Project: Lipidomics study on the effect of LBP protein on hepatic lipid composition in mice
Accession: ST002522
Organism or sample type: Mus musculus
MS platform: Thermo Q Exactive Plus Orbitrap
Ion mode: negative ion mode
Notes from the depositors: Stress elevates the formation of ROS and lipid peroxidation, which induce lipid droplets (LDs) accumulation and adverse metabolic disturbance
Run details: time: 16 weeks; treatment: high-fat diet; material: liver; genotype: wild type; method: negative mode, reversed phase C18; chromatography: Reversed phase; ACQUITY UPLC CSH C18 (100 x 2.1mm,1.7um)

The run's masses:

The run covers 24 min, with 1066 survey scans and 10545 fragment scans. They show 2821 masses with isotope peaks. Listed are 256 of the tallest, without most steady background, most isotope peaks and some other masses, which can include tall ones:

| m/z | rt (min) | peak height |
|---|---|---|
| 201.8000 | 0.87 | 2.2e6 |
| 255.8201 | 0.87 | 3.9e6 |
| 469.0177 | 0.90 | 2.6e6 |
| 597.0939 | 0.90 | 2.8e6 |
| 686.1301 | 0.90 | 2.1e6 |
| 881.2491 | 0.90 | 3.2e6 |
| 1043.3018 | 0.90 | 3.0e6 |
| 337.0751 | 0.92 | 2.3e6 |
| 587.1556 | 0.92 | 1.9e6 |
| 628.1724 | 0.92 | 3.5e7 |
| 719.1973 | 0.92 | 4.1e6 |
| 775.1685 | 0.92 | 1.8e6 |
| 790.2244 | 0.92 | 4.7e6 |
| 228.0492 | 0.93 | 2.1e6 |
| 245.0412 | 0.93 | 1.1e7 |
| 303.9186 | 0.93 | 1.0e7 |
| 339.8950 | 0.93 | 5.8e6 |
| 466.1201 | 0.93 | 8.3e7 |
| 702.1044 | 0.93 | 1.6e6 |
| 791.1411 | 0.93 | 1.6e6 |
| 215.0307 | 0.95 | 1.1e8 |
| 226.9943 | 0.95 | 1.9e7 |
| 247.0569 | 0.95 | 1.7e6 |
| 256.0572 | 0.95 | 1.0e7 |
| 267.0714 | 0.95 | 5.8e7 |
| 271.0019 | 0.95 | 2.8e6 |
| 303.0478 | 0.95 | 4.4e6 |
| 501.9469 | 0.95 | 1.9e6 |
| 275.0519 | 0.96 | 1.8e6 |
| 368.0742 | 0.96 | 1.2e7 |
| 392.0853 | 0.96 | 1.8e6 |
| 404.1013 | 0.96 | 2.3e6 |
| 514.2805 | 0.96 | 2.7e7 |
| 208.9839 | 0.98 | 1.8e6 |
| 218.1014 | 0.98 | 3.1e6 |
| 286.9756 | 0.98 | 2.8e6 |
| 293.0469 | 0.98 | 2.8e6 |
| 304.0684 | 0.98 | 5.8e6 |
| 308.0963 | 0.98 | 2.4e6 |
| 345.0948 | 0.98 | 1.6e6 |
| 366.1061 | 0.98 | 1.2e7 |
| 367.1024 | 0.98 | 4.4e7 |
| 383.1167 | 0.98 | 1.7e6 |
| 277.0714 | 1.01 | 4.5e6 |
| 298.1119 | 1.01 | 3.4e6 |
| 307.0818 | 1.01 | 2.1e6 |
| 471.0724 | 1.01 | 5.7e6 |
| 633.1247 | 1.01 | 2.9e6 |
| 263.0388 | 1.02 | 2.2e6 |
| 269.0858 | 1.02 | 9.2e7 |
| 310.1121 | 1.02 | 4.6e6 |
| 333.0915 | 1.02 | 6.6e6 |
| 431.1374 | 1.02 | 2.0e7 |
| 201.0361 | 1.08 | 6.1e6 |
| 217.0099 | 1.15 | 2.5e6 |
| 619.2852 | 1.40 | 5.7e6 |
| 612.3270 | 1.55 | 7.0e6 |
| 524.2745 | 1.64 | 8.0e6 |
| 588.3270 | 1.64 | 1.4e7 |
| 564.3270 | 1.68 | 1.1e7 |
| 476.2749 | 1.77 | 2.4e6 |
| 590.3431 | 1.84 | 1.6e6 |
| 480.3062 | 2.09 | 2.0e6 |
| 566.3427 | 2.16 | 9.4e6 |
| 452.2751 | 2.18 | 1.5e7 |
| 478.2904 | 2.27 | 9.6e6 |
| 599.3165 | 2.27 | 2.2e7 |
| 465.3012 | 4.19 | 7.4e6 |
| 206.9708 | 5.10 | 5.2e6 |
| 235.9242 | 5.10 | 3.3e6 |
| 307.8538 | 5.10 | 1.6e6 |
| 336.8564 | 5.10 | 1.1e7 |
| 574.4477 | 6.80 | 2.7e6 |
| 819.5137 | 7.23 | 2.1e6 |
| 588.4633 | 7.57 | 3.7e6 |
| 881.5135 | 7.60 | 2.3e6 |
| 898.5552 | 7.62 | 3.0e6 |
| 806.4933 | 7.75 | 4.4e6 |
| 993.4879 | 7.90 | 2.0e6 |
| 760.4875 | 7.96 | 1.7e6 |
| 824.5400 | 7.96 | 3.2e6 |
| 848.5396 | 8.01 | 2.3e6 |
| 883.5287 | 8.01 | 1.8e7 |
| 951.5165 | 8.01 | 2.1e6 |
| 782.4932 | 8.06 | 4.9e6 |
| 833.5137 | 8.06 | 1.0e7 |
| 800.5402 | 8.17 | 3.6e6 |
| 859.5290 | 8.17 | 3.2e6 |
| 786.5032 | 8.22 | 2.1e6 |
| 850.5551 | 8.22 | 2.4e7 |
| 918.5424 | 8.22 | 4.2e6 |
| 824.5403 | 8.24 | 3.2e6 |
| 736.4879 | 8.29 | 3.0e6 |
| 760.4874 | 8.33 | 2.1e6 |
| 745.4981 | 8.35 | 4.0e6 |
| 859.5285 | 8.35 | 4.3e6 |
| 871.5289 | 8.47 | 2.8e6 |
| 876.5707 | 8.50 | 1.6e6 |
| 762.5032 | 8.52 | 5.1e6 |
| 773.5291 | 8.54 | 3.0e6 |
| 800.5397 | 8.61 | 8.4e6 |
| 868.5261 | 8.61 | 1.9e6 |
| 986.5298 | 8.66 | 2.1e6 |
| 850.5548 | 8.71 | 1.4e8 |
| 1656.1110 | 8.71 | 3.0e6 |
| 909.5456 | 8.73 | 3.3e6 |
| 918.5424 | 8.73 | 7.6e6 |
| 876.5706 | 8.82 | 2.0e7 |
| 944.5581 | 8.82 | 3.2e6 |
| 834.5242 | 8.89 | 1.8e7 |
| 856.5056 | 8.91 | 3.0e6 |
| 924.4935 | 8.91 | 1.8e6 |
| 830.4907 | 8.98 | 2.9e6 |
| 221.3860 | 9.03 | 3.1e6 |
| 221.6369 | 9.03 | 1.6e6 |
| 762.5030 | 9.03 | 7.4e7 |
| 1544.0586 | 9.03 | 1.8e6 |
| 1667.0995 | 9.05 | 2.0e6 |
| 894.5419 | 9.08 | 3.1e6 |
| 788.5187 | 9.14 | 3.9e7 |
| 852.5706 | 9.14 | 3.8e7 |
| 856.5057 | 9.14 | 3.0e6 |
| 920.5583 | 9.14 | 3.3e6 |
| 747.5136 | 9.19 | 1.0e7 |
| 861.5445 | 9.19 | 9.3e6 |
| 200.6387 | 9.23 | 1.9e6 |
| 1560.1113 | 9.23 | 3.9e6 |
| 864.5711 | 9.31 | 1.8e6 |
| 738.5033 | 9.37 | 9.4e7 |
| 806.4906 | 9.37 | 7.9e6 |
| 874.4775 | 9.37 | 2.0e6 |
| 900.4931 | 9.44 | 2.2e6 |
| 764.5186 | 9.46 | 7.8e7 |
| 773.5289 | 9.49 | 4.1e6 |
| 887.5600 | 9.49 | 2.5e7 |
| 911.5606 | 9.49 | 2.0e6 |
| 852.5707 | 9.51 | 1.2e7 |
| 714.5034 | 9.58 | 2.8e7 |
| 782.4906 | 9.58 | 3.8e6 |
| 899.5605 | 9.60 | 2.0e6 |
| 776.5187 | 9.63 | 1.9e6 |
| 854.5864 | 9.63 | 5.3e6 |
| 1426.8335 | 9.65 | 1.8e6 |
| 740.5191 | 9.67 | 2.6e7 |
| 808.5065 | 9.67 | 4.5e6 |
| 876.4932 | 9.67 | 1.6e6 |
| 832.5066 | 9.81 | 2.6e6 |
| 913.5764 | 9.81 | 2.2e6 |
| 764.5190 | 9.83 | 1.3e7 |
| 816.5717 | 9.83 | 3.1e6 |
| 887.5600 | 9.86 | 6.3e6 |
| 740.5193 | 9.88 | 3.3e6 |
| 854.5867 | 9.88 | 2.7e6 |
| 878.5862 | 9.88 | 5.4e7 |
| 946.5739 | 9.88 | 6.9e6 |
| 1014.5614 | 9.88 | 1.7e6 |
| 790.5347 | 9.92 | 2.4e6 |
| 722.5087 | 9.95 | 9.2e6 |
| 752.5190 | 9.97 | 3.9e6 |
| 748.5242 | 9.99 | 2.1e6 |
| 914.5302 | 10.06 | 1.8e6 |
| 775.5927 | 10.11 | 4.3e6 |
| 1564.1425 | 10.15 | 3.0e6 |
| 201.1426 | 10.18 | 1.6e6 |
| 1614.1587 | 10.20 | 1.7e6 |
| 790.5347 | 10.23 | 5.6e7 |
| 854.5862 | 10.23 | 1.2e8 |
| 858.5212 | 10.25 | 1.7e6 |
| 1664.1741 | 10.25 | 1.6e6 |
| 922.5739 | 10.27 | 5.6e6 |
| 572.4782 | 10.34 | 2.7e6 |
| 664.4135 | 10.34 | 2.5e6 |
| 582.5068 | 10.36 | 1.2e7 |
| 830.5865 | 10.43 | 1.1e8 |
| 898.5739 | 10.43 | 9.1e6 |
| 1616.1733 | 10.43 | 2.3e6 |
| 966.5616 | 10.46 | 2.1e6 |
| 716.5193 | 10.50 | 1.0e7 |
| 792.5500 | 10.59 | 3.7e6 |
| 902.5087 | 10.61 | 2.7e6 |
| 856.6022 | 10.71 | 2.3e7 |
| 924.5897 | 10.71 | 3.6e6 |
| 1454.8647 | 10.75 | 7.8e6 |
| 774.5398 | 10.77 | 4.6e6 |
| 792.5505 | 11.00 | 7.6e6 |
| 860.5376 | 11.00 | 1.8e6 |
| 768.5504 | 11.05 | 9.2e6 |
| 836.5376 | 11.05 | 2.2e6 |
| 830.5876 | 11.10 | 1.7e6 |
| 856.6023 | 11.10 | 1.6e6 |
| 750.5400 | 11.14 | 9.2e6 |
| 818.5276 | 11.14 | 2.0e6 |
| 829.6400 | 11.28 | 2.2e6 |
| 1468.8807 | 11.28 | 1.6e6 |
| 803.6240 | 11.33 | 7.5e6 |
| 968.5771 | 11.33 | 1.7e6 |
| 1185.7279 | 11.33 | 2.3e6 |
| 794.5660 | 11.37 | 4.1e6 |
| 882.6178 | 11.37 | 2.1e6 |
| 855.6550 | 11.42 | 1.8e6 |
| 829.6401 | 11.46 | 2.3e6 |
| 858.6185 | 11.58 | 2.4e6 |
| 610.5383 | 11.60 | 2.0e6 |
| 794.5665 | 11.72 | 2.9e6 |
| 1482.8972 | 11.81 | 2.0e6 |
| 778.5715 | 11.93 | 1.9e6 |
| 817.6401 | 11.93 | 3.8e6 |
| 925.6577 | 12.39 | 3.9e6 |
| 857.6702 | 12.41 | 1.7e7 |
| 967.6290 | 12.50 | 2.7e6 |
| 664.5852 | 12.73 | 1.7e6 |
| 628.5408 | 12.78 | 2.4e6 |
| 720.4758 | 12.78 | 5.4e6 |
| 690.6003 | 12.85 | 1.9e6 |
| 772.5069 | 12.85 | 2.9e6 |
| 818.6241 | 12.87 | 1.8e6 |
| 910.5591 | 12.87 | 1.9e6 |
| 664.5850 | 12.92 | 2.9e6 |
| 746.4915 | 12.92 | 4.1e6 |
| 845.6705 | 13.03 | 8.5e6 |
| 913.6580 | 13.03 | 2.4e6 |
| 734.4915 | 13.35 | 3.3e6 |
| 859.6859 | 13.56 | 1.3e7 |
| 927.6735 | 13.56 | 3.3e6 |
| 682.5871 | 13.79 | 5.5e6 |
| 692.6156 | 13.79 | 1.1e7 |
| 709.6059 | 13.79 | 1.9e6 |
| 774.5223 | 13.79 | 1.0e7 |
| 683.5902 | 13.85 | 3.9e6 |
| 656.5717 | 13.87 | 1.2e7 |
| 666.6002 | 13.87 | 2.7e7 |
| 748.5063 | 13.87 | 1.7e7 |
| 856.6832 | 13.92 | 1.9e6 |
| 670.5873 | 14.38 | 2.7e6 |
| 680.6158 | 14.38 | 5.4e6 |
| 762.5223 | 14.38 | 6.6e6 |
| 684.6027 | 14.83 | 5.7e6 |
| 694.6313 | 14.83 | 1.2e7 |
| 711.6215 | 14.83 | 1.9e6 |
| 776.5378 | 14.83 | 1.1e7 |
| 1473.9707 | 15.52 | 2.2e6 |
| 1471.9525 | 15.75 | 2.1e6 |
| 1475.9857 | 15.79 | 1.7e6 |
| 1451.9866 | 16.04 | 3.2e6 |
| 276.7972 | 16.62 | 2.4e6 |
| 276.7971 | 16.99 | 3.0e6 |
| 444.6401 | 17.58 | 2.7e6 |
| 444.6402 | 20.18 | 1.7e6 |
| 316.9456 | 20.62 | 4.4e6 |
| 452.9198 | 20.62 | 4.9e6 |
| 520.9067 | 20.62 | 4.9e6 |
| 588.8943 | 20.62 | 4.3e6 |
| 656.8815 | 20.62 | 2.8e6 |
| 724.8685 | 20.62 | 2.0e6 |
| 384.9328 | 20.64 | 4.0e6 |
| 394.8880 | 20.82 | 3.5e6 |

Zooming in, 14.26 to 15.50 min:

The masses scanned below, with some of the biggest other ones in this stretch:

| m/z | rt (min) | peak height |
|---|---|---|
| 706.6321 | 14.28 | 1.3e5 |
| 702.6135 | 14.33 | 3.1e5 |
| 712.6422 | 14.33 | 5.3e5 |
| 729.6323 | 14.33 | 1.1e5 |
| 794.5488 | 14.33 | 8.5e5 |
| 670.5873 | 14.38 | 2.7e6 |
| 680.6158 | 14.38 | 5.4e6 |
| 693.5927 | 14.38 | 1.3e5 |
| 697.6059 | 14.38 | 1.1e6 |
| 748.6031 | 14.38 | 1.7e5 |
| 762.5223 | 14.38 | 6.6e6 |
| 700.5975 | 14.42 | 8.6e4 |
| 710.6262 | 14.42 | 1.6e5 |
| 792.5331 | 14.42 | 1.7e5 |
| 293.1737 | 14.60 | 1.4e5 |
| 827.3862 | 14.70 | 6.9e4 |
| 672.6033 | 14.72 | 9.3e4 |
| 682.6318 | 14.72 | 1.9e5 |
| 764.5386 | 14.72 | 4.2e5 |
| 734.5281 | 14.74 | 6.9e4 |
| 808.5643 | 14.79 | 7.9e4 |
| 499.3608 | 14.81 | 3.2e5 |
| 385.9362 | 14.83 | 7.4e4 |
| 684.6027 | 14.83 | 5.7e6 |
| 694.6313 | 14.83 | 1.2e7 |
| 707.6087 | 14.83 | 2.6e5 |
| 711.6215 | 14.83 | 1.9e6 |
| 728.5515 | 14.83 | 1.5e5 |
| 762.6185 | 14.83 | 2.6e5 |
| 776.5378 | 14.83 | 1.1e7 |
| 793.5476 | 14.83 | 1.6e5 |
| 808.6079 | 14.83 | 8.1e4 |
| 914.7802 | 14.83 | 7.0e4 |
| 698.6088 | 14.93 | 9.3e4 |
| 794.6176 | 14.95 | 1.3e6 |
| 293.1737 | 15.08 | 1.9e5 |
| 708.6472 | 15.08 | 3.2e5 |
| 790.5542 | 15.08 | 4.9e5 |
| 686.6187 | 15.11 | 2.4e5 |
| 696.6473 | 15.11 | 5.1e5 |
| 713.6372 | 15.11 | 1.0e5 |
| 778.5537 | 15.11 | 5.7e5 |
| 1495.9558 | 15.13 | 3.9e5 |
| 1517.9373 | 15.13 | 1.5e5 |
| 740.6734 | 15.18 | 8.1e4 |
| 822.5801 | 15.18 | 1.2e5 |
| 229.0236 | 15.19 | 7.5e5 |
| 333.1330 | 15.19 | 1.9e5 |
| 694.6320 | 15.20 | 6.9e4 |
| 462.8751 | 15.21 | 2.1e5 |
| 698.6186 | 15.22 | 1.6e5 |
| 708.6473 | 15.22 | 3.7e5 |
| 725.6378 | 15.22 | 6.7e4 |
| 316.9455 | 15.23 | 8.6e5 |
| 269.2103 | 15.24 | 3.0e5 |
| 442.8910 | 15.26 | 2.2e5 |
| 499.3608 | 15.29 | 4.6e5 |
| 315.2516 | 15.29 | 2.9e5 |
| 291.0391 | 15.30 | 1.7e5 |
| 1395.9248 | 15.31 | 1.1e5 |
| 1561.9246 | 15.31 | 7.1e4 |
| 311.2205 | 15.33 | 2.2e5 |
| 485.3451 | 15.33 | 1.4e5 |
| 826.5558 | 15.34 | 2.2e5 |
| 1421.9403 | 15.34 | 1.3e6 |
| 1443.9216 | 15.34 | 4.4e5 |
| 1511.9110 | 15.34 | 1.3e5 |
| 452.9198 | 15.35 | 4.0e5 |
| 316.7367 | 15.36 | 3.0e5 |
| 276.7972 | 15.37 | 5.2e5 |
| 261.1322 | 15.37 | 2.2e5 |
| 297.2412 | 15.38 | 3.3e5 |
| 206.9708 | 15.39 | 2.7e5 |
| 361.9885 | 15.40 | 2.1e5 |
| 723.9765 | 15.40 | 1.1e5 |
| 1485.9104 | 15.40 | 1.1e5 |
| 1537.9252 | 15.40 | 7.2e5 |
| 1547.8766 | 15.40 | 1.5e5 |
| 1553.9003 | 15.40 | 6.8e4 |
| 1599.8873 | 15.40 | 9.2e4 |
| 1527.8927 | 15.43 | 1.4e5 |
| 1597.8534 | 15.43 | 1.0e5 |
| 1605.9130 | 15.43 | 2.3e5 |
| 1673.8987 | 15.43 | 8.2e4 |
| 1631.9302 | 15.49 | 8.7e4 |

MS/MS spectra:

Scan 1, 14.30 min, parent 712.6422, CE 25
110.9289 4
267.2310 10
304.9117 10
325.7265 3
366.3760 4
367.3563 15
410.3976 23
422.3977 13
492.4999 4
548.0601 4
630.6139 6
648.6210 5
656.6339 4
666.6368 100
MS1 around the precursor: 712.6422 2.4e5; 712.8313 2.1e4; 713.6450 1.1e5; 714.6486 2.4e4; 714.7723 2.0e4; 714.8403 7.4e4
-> The ion is C43H86NO6-. Class: Sphingolipids.
Annotated peaks: 267.2310: C17H31O2-; 367.3563: C24H47O2-; 410.3976: C26H52NO2-; 422.3977: C27H52NO2-; 630.6139: C42H80NO2-; 666.6368: C42H84NO4- (CH2O2 lost)

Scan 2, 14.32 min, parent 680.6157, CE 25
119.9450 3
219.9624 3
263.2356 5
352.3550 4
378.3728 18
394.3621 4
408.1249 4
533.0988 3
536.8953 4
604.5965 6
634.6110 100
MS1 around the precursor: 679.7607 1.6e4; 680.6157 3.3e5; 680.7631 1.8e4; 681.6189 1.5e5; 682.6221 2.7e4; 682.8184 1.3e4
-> The ion is C42H82NO5-. Class: Sphingolipids.
Annotated peaks: 263.2356: C18H31O-; 634.6110: C41H80NO3- (CH2O2 lost)

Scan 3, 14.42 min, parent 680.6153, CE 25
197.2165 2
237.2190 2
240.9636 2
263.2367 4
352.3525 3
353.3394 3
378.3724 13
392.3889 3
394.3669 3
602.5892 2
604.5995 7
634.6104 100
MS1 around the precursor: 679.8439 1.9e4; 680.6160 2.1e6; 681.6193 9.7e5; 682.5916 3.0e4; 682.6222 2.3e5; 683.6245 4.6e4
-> The ion is C42H82NO5-. Class: Sphingolipids.
Annotated peaks: 263.2367: C18H31O-; 378.3724: C25H48NO-; 604.5995: C40H78NO2- (C2H4O3 lost); 634.6104: C41H80NO3- (CH2O2 lost)

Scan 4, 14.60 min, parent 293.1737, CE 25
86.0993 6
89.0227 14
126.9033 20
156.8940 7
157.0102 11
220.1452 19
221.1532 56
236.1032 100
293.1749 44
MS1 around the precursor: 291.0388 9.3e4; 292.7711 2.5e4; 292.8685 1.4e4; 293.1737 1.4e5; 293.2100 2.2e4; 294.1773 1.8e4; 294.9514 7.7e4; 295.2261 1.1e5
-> C17H25O4-; most likely C17H26O4 as [M-H]-. No structure assigned.
Annotated peaks: 220.1452: C14H20O2-•; 221.1532: C14H21O2- (C3H4O2 lost); 236.1032: C13H16O4-•; 293.1749: precursor
Candidates for C17H26O4 [M-H]-, with the chance of each: CC(C)(C)C1=CC(O)(CCC(=O)O)C=C(C(C)(C)C)C1=O (0.36); CCOC(=O)C1=CC(O)(C(C)(C)C)C(=O)C(C(C)(C)C)=C1 (0.04); (3,5-ditert-butyl-4-hydroxyphenyl) 3-hydroxypropanoate, CC(C)(C)c1cc(OC(=O)CCO)cc(C(C)(C)C)c1O (0.04); other (0.56)

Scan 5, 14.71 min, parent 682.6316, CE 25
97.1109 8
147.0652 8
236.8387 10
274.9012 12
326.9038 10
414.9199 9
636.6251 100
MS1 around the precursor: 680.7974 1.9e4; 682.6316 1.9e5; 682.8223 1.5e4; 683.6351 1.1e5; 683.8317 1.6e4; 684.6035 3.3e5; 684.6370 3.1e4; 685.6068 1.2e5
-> The ion is C42H84NO5-.
Annotated peaks: 147.0652: C6H11O4-; 636.6251: C41H82NO3- (CH2O2 lost)

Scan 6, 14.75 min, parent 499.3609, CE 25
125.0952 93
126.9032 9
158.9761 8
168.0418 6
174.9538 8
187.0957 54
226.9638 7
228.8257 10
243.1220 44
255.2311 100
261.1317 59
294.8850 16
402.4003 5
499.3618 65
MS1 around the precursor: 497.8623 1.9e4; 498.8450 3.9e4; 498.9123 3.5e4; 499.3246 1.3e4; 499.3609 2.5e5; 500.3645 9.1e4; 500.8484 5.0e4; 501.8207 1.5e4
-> The ion is C28H51O7-.
Annotated peaks: 125.0952: C8H13O-; 187.0957: C9H15O4-; 243.1220: C12H19O5-; 255.2311: C16H31O2-; 261.1317: C12H21O6-; 499.3618: precursor

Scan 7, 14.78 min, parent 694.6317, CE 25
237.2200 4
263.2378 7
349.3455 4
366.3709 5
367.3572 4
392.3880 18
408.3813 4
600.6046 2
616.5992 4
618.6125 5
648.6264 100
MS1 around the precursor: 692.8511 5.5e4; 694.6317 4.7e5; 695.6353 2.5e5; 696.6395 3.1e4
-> The ion is C43H84NO5-. Class: Sphingolipids.
Annotated peaks: 237.2200: C16H29O-; 366.3709: C24H48NO-; 392.3880: C26H50NO-; 616.5992: C41H78NO2- (C2H6O3 lost); 648.6264: C42H82NO3- (CH2O2 lost)

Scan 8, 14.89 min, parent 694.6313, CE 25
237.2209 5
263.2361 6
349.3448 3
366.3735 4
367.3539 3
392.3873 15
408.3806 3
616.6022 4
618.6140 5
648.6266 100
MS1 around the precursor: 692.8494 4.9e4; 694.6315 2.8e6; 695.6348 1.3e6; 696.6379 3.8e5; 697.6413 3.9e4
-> The ion is C43H84NO5-.
Annotated peaks: 237.2209: C16H29O-; 263.2361: C18H31O-; 392.3873: C26H50NO-; 618.6140: C41H80NO2- (C2H4O3 lost); 648.6266: C42H82NO3- (CH2O2 lost)

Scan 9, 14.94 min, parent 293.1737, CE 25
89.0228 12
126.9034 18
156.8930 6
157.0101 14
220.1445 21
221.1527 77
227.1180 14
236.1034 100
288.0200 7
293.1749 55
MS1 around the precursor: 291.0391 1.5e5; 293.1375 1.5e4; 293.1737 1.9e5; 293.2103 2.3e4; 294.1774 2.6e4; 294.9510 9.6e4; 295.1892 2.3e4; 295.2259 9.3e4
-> C17H25O4-; most likely C17H26O4 as [M-H]-. No structure assigned.
Annotated peaks: 89.0228: C3H5O3-; 220.1445: C14H20O2-•; 221.1527: C14H21O2- (C3H4O2 lost); 236.1034: C13H16O4-•; 293.1749: precursor
Candidates for C17H26O4 [M-H]-, with the chance of each: CC(C)(C)C1=CC(O)(CCC(=O)O)C=C(C(C)(C)C)C1=O (0.36); CCOC(=O)C1=CC(O)(C(C)(C)C)C(=O)C(C(C)(C)C)=C1 (0.04); (3,5-ditert-butyl-4-hydroxyphenyl) 3-hydroxypropanoate, CC(C)(C)c1cc(OC(=O)CCO)cc(C(C)(C)C)c1O (0.04); other (0.56)

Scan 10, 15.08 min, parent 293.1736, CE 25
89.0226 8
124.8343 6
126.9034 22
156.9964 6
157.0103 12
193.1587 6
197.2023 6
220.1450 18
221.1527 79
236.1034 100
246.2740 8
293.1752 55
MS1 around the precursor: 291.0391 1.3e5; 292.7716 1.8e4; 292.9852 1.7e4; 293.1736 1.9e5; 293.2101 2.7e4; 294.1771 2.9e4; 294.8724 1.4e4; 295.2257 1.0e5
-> C17H25O4-; most likely C17H26O4 as [M-H]-. No structure assigned.
Annotated peaks: 193.1587: C13H21O- (C4H4O3 lost); 220.1450: C14H20O2-•; 221.1527: C14H21O2- (C3H4O2 lost); 236.1034: C13H16O4-•; 293.1752: precursor
Candidates for C17H26O4 [M-H]-, with the chance of each: CC(C)(C)C1=CC(O)(CCC(=O)O)C=C(C(C)(C)C)C1=O (0.35); CCOC(=O)C1=CC(O)(C(C)(C)C)C(=O)C(C(C)(C)C)=C1 (0.04); (3,5-ditert-butyl-4-hydroxyphenyl) 3-hydroxypropanoate, CC(C)(C)c1cc(OC(=O)CCO)cc(C(C)(C)C)c1O (0.04); other (0.57)

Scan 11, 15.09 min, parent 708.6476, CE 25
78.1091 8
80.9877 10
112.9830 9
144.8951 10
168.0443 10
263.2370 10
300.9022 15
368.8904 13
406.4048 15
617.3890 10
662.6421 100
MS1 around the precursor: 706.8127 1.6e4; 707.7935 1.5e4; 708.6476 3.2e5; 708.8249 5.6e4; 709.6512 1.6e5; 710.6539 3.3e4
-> The ion is C44H86NO5-.
Annotated peaks: 263.2370: C18H31O-; 662.6421: C43H84NO3- (CH2O2 lost)

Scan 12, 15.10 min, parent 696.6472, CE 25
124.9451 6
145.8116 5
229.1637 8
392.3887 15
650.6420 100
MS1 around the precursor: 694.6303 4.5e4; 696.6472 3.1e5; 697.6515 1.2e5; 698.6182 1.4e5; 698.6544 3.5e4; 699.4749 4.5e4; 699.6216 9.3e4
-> The ion is C43H86NO5-. Class: Sphingolipids.
Annotated peaks: 650.6420: C42H84NO3- (CH2O2 lost)

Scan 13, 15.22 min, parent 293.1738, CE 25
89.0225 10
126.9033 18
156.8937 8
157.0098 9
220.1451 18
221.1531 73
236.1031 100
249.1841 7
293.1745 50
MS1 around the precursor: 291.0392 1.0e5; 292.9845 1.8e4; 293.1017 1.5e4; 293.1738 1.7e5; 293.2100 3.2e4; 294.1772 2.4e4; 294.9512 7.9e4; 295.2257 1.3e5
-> C17H25O4-; most likely C17H26O4 as [M-H]-. No structure assigned.
Annotated peaks: 220.1451: C14H20O2-•; 221.1531: C14H21O2- (C3H4O2 lost); 236.1031: C13H16O4-•; 249.1841: C16H25O2- (CO2 lost); 293.1745: precursor
Candidates for C17H26O4 [M-H]-, with the chance of each: CC(C)(C)C1=CC(O)(CCC(=O)O)C=C(C(C)(C)C)C1=O (0.36); CCOC(=O)C1=CC(O)(C(C)(C)C)C(=O)C(C(C)(C)C)=C1 (0.04); (3,5-ditert-butyl-4-hydroxyphenyl) 3-hydroxypropanoate, CC(C)(C)c1cc(OC(=O)CCO)cc(C(C)(C)C)c1O (0.04); other (0.56)

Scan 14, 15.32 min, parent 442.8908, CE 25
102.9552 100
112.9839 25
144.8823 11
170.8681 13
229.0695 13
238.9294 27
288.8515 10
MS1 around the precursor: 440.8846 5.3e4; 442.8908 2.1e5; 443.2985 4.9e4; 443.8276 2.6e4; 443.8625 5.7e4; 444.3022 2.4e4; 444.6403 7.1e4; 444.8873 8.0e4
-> Reads as inorganic or metal-containing ion.

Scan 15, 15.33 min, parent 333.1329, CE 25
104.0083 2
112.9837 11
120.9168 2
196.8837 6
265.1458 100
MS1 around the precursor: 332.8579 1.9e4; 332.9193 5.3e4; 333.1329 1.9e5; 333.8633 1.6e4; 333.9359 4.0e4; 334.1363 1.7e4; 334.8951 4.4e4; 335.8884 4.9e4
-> [M-H+HCOONa]- of C12H26O4S; a weak lead is Dodecyl sulfate, CCCCCCCCCCCCOS(=O)(=O)O or something close to it. Another ion of the same compound would help confirm this.
Annotated peaks: 265.1458: C12H25O4S- (CHNaO2 lost)

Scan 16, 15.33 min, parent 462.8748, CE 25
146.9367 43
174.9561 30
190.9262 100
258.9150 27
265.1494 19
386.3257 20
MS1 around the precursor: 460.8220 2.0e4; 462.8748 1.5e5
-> Reads as inorganic or metal-containing ion.

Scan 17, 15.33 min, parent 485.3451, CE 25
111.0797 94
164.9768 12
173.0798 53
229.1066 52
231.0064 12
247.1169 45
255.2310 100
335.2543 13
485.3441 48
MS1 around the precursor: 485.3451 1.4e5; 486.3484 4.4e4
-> The ion is C27H49O7-.
Annotated peaks: 173.0798: C8H13O4-; 229.1066: C11H17O5-; 247.1169: C11H19O6-; 255.2310: C16H31O2-; 485.3441: precursor

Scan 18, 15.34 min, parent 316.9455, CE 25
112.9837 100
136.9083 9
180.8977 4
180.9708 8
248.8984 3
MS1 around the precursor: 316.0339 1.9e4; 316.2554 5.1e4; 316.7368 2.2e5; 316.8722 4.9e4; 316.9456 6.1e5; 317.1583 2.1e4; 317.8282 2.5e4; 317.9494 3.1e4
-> Reads as inorganic or metal-containing ion.

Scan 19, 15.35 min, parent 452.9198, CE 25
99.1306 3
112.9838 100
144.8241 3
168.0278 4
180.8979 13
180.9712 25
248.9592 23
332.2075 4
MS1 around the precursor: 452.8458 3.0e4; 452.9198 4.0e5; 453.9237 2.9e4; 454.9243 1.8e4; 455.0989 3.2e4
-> Reads as inorganic or metal-containing ion.

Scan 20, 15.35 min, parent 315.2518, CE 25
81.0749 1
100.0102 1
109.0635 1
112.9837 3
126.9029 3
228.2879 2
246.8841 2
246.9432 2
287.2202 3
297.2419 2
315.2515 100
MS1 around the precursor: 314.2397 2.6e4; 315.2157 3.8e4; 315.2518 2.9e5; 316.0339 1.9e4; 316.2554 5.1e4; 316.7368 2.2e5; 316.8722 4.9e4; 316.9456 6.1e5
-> Tentative composition C18H35O4-.

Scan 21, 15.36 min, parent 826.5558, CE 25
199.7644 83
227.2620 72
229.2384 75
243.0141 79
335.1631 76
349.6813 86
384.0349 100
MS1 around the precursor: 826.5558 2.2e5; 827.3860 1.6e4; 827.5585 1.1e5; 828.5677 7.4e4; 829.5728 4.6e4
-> Tentative composition C45H81NO10P-.

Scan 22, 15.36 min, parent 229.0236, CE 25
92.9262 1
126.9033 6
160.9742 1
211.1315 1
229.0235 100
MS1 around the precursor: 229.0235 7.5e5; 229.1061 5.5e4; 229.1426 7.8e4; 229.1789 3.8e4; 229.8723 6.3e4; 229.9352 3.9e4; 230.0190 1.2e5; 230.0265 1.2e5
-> Reads as inorganic or metal-containing ion. A better scan would help confirm this.

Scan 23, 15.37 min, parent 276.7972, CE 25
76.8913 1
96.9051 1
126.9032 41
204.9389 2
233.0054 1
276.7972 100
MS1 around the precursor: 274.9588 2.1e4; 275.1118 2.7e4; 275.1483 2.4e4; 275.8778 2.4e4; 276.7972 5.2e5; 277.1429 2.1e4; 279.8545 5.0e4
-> Reads as inorganic or metal-containing ion.

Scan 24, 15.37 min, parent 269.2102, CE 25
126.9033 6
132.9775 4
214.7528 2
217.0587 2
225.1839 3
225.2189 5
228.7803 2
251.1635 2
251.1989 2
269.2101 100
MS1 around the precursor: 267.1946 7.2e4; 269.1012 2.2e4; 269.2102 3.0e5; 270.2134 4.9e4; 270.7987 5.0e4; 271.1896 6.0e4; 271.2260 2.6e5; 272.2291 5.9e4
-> The ion is C16H29O3-. A better scan would help confirm this.

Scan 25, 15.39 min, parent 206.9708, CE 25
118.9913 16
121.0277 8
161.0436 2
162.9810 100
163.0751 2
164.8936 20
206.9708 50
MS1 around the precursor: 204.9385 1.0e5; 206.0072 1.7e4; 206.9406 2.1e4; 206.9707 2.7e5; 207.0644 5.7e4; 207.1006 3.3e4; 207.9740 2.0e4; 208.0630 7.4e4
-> Reads as inorganic or metal-containing ion. A better scan would help confirm this.

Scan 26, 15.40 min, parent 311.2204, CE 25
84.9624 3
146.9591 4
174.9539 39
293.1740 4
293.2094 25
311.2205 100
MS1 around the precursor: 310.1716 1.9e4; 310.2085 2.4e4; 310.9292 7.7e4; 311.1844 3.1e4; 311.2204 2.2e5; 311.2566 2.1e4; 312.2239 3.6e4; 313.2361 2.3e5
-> Tentative composition C18H31O4-.

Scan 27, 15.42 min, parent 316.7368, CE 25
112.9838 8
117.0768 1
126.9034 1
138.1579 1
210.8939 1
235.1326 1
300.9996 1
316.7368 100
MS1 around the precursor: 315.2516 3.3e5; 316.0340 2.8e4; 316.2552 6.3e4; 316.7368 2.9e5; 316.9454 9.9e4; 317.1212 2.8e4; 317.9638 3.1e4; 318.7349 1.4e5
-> Reads as inorganic or metal-containing ion. A better scan would help confirm this.

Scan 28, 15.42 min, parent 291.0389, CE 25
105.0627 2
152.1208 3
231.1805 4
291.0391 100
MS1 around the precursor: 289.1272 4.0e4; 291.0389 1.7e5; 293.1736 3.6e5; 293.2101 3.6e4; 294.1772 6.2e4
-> Reads as inorganic or metal-containing ion. A better scan would help confirm this.

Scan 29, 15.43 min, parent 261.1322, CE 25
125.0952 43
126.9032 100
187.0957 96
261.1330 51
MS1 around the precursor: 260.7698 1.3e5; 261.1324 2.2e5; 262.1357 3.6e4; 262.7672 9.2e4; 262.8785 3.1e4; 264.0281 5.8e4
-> Tentative composition C12H21O6-. A better scan would help confirm this.
Annotated peaks: 125.0952: C8H13O- (C4H8O5 lost); 187.0957: C9H15O4- (C3H6O2 lost); 261.1330: precursor

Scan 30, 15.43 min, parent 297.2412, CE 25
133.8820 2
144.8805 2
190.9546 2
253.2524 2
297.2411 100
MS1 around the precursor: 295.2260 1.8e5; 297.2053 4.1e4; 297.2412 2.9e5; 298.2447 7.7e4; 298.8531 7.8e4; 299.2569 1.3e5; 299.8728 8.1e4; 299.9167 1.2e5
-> Tentative composition C18H33O3-.

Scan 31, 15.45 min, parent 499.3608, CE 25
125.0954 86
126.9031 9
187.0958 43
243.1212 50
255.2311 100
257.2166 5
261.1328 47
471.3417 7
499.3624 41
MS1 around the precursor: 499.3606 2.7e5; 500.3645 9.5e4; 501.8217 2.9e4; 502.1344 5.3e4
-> The ion is C28H51O7-. Class: Glycerolipids.
Annotated peaks: 125.0954: C8H13O-; 187.0958: C9H15O4-; 243.1212: C12H19O5-; 255.2311: C16H31O2-; 261.1328: C12H21O6-; 499.3624: precursor

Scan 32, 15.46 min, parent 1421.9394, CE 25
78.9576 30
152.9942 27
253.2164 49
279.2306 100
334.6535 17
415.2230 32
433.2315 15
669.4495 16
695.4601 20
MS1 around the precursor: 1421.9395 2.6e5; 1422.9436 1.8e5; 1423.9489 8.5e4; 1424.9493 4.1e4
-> C79H139O17P2-; most likely C79H140O17P2 as [M-H]-. No structure assigned. Class: Glycerophospholipids.
Annotated peaks: 78.9576: O3P-; 152.9942: C3H6O5P-; 279.2306: C18H31O2-; 415.2230: C21H36O6P-; 433.2315: C21H38O7P-

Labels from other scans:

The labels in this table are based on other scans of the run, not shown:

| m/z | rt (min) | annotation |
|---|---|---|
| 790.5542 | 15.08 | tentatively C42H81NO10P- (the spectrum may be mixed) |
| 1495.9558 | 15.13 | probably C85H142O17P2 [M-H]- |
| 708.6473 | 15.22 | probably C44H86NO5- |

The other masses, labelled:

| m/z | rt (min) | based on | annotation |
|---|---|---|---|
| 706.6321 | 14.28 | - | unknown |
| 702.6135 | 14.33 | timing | probably [M+Cl]- of the molecule that gives 712.6422 (C42H85NO4) |
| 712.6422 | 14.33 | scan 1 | C43H86NO6-, which with 702.6135 and 729.6323 fits [M+HCOO]- of C42H85NO4 |
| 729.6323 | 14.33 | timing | probably [M+NO3]- of the molecule that gives 712.6422 (C42H85NO4) |
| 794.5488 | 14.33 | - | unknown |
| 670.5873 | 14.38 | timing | probably [M+Cl]- of the molecule that gives 680.6158 (C41H81NO3) |
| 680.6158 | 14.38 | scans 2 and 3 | C42H82NO5-, which with 670.5873, 697.6059 and 748.6031 fits [M+HCOO]- of C41H81NO3 |
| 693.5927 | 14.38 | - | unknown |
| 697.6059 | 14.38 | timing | probably [M+NO3]- of the molecule that gives 680.6158 (C41H81NO3) |
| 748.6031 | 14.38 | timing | probably [M+HCOO+HCOONa]- of the molecule that gives 680.6158 (C41H81NO3) |
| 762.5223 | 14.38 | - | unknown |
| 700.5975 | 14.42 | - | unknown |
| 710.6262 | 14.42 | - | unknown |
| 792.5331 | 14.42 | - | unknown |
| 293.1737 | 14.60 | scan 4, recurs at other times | probably C17H26O4 [M-H]- (perhaps background, or a peak's tail) |
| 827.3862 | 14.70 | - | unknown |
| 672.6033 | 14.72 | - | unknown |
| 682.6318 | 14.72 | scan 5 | C42H84NO5- |
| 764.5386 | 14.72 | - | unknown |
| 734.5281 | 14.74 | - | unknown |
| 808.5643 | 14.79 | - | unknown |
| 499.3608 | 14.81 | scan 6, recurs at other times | C28H51O7- (perhaps background, or a peak's tail) |
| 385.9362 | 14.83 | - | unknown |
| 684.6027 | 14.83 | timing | probably [M+Cl]- of the molecule that gives 694.6313 (C42H83NO3) |
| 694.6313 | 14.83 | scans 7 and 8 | C43H84NO5-, which with 684.6027, 711.6215 and 762.6185 fits [M+HCOO]- of C42H83NO3 |
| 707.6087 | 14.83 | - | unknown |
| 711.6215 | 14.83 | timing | probably [M+NO3]- of the molecule that gives 694.6313 (C42H83NO3) |
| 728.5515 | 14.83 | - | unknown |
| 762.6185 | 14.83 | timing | probably [M+HCOO+HCOONa]- of the molecule that gives 694.6313 (C42H83NO3) |
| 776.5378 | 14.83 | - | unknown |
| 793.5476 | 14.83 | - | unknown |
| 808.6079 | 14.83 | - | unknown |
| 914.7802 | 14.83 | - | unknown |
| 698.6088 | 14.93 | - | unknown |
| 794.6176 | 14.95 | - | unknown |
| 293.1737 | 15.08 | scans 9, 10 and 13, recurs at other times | probably C17H26O4 [M-H]- (perhaps background, or a peak's tail) |
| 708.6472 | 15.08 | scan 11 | C44H86NO5- |
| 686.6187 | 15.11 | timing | probably [M+Cl]- of the molecule that gives 696.6473 (C42H85NO3) |
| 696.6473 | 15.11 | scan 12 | C43H86NO5-, which with 686.6187 and 713.6372 fits [M+HCOO]- of C42H85NO3 |
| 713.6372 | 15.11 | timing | probably [M+NO3]- of the molecule that gives 696.6473 (C42H85NO3) |
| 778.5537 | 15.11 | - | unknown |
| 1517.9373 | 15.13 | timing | probably [M+Na-2H]- of the molecule that gives 1495.9558 (C85H142O17P2) |
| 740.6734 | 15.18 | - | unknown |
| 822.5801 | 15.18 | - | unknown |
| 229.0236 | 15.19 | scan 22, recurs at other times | probably an inorganic or metal-containing ion (perhaps background, or a peak's tail) |
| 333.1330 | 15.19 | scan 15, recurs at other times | tentatively Dodecyl sulfate or an isomer, C12H26O4S [M-H+HCOONa]-, usually a lab contaminant (perhaps background, or a peak's tail) |
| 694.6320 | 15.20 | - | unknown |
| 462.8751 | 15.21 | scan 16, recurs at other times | probably an inorganic or metal-containing ion (perhaps background, or a peak's tail) |
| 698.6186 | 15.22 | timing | probably [M+Cl]- of the molecule that gives 708.6473 (C43H85NO3) |
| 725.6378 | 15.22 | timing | probably [M+NO3]- of the molecule that gives 708.6473 (C43H85NO3) |
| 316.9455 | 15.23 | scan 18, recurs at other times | probably an inorganic or metal-containing ion (perhaps background, or a peak's tail) |
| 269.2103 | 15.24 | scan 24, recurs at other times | probably C16H29O3- (perhaps background, or a peak's tail) |
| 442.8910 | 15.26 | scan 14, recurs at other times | probably an inorganic or metal-containing ion (perhaps background, or a peak's tail) |
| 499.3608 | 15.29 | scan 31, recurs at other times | C28H51O7- (perhaps background, or a peak's tail) |
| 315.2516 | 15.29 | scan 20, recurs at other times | tentatively C18H35O4- (perhaps background, or a peak's tail) |
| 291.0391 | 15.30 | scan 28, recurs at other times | probably an inorganic or metal-containing ion (perhaps background, or a peak's tail) |
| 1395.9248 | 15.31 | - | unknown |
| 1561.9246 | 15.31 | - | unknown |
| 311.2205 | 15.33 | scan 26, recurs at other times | tentatively C18H31O4- (perhaps background, or a peak's tail) |
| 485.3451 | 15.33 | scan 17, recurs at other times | C27H49O7- (perhaps background, or a peak's tail) |
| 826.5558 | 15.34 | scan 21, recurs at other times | tentatively C45H81NO10P- (perhaps background, or a peak's tail) |
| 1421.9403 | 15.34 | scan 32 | probably C79H140O17P2 [M-H]- |
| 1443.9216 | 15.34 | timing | probably [M+Na-2H]- of the molecule that gives 1421.9403 (C79H140O17P2) |
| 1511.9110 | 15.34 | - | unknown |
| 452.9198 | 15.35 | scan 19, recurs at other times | probably an inorganic or metal-containing ion (perhaps background, or a peak's tail) |
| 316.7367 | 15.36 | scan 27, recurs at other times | probably an inorganic or metal-containing ion (perhaps background, or a peak's tail) |
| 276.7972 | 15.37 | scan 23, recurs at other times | probably an inorganic or metal-containing ion (perhaps background, or a peak's tail) |
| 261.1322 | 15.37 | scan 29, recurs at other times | tentatively C12H21O6- (perhaps background, or a peak's tail) |
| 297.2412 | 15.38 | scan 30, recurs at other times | tentatively C18H33O3- (perhaps background, or a peak's tail) |
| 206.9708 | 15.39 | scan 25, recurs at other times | probably an inorganic or metal-containing ion (perhaps background, or a peak's tail) |
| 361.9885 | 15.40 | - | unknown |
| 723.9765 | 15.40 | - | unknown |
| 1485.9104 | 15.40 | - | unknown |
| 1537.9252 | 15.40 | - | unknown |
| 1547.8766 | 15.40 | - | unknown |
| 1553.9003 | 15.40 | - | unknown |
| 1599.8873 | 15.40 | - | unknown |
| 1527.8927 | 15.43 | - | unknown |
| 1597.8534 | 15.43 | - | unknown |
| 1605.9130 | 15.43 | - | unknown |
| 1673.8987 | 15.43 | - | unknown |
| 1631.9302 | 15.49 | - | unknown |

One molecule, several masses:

- At 14.33 min, 3 masses probably come from one molecule, C42H85NO4: 712.6422 [M+HCOO]-, 702.6135 [M+Cl]- and 729.6323 [M+NO3]-.
- At 14.38 min, 4 masses probably come from one molecule, C41H81NO3: 680.6158 [M+HCOO]-, 670.5873 [M+Cl]-, 697.6059 [M+NO3]- and 748.6031 [M+HCOO+HCOONa]-.
- At 14.83 min, 4 masses probably come from one molecule, C42H83NO3: 694.6313 [M+HCOO]-, 684.6027 [M+Cl]-, 711.6215 [M+NO3]- and 762.6185 [M+HCOO+HCOONa]-.
- At 15.11 min, 3 masses probably come from one molecule, C42H85NO3: 696.6473 [M+HCOO]-, 686.6187 [M+Cl]- and 713.6372 [M+NO3]-.
- At 15.13 min, 2 masses probably come from one molecule, C85H142O17P2: 1495.9558 [M-H]- and 1517.9373 [M+Na-2H]-.
- At 15.22 min, 3 masses probably come from one molecule, C43H85NO3: 708.6473 [M+HCOO]-, 698.6186 [M+Cl]- and 725.6378 [M+NO3]-.
- At 15.34 min, 2 masses probably come from one molecule, C79H140O17P2: 1421.9403 [M-H]- and 1443.9216 [M+Na-2H]-.